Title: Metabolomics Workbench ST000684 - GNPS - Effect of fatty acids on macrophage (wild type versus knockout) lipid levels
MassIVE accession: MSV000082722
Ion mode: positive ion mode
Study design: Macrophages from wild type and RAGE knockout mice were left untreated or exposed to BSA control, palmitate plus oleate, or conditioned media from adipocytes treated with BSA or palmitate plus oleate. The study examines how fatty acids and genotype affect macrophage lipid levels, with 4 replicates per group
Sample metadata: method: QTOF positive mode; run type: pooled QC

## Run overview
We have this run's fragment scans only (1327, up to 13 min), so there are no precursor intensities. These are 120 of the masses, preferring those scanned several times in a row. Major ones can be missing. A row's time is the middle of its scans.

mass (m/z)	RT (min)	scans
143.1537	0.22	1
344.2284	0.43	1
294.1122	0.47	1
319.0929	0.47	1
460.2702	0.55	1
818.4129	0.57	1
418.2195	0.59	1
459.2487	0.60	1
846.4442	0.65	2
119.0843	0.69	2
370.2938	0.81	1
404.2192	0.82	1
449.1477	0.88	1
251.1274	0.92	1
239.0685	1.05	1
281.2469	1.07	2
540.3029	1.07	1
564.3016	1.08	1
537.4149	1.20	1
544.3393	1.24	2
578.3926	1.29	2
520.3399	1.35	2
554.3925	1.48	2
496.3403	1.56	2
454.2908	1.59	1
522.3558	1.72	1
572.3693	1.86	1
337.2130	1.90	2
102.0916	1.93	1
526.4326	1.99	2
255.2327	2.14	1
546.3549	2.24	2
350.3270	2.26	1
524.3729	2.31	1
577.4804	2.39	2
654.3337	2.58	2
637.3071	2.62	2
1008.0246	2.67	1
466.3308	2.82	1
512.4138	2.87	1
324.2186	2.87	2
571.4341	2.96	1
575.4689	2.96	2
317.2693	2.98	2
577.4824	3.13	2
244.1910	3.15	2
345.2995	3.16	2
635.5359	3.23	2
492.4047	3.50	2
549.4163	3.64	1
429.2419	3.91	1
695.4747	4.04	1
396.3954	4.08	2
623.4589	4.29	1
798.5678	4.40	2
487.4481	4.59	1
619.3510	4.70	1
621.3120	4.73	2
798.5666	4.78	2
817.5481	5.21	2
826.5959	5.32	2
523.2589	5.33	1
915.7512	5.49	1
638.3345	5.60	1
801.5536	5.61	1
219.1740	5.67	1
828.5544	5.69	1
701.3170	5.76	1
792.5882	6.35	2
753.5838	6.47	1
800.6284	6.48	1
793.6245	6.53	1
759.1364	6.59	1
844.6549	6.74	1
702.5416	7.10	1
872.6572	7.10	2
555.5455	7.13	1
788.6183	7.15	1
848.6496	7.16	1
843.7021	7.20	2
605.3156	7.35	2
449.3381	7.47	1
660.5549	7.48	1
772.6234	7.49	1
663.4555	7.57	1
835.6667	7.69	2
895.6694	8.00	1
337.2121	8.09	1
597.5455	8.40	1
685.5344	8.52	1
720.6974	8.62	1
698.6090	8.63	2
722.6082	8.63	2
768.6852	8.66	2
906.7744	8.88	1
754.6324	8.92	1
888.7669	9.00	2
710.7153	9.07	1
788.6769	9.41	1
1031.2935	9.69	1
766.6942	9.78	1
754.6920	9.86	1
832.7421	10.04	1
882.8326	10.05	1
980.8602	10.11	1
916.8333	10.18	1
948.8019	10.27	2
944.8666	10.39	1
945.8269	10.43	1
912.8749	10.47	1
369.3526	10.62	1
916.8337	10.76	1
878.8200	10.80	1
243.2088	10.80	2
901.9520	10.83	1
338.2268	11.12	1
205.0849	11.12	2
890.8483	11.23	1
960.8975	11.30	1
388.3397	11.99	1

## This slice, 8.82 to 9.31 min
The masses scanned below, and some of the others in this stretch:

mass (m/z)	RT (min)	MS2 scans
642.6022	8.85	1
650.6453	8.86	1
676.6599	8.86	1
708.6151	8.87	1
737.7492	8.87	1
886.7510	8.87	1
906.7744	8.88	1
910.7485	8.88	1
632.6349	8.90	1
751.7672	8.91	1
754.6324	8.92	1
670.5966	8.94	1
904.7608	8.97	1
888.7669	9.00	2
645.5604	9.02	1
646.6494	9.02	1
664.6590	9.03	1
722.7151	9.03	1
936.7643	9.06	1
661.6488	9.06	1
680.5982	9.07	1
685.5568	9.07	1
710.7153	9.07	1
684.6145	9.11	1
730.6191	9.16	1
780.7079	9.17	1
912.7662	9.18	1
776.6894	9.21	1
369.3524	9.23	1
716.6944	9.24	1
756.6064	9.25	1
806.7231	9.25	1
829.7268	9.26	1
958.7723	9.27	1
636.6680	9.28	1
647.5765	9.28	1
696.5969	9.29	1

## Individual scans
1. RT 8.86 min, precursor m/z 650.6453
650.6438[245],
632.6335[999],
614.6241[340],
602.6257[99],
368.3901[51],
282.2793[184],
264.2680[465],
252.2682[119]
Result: Lipid: Cer 18:1;O2/24:0 (C42H83NO3, [M+H]+).
Peak assignments:
252.2682 C17H34N+
264.2680 C18H34N+
282.2793 C18H36NO+
368.3901 C24H50NO+
602.6257 C41H80NO+
614.6241 C42H80NO+
632.6335 C42H82NO2+
650.6438 precursor

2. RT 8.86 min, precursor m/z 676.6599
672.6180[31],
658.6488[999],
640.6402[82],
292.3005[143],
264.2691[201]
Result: Tentatively the lipid Cer 44:2;O2 (C44H85NO3, [M+H]+).
Peak assignments:
264.2691 C18H34N+
292.3005 C20H38N+
640.6402 C44H82NO+
658.6488 C44H84NO2+

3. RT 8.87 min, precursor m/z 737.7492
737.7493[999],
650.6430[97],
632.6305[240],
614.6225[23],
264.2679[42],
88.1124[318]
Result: Fragments with one fitting formula: 88.1124 C5H14N+. Ranked ion formulas (unconfirmed): C47H97N2O3+ 0.35. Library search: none.

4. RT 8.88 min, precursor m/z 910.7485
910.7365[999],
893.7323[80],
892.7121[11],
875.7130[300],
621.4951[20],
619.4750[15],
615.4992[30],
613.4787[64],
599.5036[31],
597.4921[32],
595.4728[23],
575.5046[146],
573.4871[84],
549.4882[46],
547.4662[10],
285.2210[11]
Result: Best ion formula, uncertain: C57H100NO7+.
Peak assignments:
549.4882 C35H65O4+
573.4871 C37H65O4+
575.5046 C37H67O4+
595.4728 C39H63O4+
599.5036 C39H67O4+
613.4787 C39H65O5+
615.4992 C39H67O5+
875.7130 C57H95O6+

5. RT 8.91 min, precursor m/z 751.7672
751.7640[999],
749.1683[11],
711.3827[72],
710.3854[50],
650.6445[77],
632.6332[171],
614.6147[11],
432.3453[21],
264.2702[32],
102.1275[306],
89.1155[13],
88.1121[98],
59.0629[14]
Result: Fragments with one fitting formula: 102.1275 C6H16N+, 88.1121 C5H14N+. Ranked ion formulas (unconfirmed): C48H99N2O3+ 0.08. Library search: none.

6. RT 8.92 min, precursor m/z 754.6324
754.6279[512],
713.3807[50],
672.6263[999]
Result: Ranked ion formulas (unconfirmed): C43H84N3O7+ 0.08. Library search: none.

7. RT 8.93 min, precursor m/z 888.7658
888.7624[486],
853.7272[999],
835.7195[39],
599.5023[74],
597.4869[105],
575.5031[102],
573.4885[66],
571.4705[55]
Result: Likely formula C55H98O7 ([M+NH4]+, ion C55H102NO7+). Class: Glycerolipids.
Peak assignments:
571.4705 C37H63O4+
573.4885 C37H65O4+
575.5031 C37H67O4+
599.5023 C39H67O4+
853.7272 C55H97O6+
888.7624 precursor

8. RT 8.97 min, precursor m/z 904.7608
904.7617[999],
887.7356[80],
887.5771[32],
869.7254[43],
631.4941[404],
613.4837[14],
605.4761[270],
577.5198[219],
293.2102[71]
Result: Best ion formula, uncertain: C55H102NO8+.
Peak assignments:
293.2102 C18H29O3+
577.5198 C37H69O4+
605.4761 C37H65O6+
631.4941 C39H67O6+
869.7254 C55H97O7+
887.7356 C55H99O8+
904.7617 precursor

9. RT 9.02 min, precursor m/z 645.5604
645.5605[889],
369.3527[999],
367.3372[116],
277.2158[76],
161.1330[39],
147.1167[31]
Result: Tentatively the lipid CE 18:4 (C45H72O2, [M+H]+).
Peak assignments:
277.2158 C18H29O2+
367.3372 C27H43+
369.3527 C27H45+
645.5605 precursor

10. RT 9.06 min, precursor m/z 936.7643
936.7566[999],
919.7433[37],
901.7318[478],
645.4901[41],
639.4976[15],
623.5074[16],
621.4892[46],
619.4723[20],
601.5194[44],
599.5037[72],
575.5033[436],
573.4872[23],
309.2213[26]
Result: Ion formula C57H103NNaO7+; adduct and structure open. This ion alone may not settle the call.
Peak assignments:
309.2213 C22H29O+
619.4723 C39H64NaO4+
936.7566 precursor

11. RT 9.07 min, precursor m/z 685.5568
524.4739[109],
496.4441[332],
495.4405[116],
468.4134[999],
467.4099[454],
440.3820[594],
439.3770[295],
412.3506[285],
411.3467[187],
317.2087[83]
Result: Best ion formula, uncertain: C45H74NaO3+. This ion alone may not settle the call. Much of the strong signal is not assigned to this ion.

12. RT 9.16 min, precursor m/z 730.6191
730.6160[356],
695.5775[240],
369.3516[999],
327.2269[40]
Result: Likely the lipid CE 22:6;O (C49H76O3, [M+NH4]+).
Peak assignments:
369.3516 C27H45+
695.5775 C49H75O2+
730.6160 precursor

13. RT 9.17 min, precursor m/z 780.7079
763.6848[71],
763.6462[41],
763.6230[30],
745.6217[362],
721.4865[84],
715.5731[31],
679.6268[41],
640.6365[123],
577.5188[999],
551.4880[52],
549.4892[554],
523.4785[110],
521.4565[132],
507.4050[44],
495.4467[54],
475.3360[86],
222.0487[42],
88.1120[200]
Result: Best ion formula, uncertain: C48H94NO6+.
Peak assignments:
521.4565 C33H61O4+
549.4892 C35H65O4+
577.5188 C37H69O4+
763.6848 C48H91O6+

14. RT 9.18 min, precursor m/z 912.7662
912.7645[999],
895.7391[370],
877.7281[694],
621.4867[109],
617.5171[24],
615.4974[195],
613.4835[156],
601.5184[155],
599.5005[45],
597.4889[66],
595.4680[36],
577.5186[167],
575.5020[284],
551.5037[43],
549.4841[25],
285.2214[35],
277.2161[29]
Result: Best ion formula, uncertain: C57H102NO7+.
Peak assignments:
277.2161 C18H29O2+
285.2214 C20H29O+
551.5037 C35H67O4+
575.5020 C37H67O4+
577.5186 C37H69O4+
595.4680 C39H63O4+
597.4889 C39H65O4+
599.5005 C39H67O4+
601.5184 C39H69O4+
613.4835 C39H65O5+
615.4974 C39H67O5+
877.7281 C57H97O6+
895.7391 C57H99O7+
912.7645 precursor

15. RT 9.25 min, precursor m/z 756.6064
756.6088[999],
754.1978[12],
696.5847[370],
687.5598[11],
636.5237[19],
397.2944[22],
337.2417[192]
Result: Neutral losses: C2H4O2 to 696.5847. Ranked ion formulas (unconfirmed): C47H83NO4P+ 0.08. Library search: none.

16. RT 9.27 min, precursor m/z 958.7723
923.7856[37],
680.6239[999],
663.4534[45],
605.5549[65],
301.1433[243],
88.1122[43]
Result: Best ion formula, uncertain: C56H105NNaO9+. This ion alone may not settle the call.

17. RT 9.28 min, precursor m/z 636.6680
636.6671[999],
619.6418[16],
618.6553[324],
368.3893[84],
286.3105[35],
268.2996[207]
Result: Tentatively N-[(2S,3R)-3-hydroxyoctadecan-2-yl]tetracosanamide, CCCCCCCCCCCCCCCCCCCCCCCC(=O)NC(C)C(O)CCCCCCCCCCCCCCC or a related isomer (C42H85NO2, [M+H]+).
Peak assignments:
268.2996 C18H38N+
286.3105 C18H40NO+
368.3893 C24H50NO+
618.6553 C42H84NO+
619.6418 C42H83O2+
636.6671 precursor

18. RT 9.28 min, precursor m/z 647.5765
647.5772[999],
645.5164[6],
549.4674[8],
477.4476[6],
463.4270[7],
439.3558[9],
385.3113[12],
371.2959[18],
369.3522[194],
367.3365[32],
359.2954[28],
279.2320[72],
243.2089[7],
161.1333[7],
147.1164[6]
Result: Tentatively the lipid CE 18:3 (C45H74O2, [M+H]+).
Peak assignments:
279.2320 C18H31O2+
359.2954 C24H39O2+
367.3365 C27H43+
369.3522 C27H45+
371.2959 C25H39O2+
385.3113 C26H41O2+
439.3558 C30H47O2+
647.5772 precursor

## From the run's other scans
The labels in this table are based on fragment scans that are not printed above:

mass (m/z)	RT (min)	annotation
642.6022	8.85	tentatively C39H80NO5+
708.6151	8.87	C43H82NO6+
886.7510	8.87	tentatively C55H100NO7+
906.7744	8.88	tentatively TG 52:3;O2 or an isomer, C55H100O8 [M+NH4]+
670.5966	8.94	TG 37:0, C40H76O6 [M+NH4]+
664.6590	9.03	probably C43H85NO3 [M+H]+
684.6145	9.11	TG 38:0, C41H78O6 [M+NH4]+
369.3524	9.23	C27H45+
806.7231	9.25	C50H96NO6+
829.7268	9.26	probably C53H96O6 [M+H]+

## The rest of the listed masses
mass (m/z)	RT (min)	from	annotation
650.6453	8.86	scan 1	Cer 18:1;O2/24:0, C42H83NO3 [M+H]+
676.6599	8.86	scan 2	tentatively Cer 44:2;O2, C44H85NO3 [M+H]+
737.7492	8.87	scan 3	unassigned
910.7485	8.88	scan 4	tentatively C57H100NO7+
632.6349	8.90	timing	probably [M+H-H2O]+ of the molecule that gives 650.6453 (Cer 18:1;O2/24:0)
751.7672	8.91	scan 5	unassigned
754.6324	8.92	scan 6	unassigned
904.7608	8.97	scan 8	tentatively C55H102NO8+
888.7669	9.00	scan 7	probably C55H98O7 [M+NH4]+
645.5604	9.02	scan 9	tentatively CE 18:4, C45H72O2 [M+H]+
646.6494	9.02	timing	probably [M+H-H2O]+ of the molecule that gives 664.6590 (C43H85NO3)
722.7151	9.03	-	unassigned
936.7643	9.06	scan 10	probably C57H103NNaO7+
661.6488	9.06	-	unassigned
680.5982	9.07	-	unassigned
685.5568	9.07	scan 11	tentatively C45H74NaO3+ (the spectrum may be mixed)
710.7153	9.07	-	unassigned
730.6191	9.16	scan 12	likely CE 22:6;O, C49H76O3 [M+NH4]+
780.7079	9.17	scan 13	tentatively C48H94NO6+
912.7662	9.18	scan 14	tentatively C57H102NO7+
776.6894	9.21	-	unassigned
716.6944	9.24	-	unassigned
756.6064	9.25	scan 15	unassigned
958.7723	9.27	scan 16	tentatively C56H105NNaO9+
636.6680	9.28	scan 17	tentatively N-[(2S,3R)-3-hydroxyoctadecan-2-yl]tetracosanamide or an isomer, C42H85NO2 [M+H]+
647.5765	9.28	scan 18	tentatively CE 18:3, C45H74O2 [M+H]+
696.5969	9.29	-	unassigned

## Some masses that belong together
- At 8.86 min, 2 masses probably come from one molecule, Cer 18:1;O2/24:0 (C42H83NO3): 650.6453 [M+H]+ and 632.6349 [M+H-H2O]+.
- At 9.03 min, 2 masses probably come from one molecule, C43H85NO3: 664.6590 [M+H]+ and 646.6494 [M+H-H2O]+.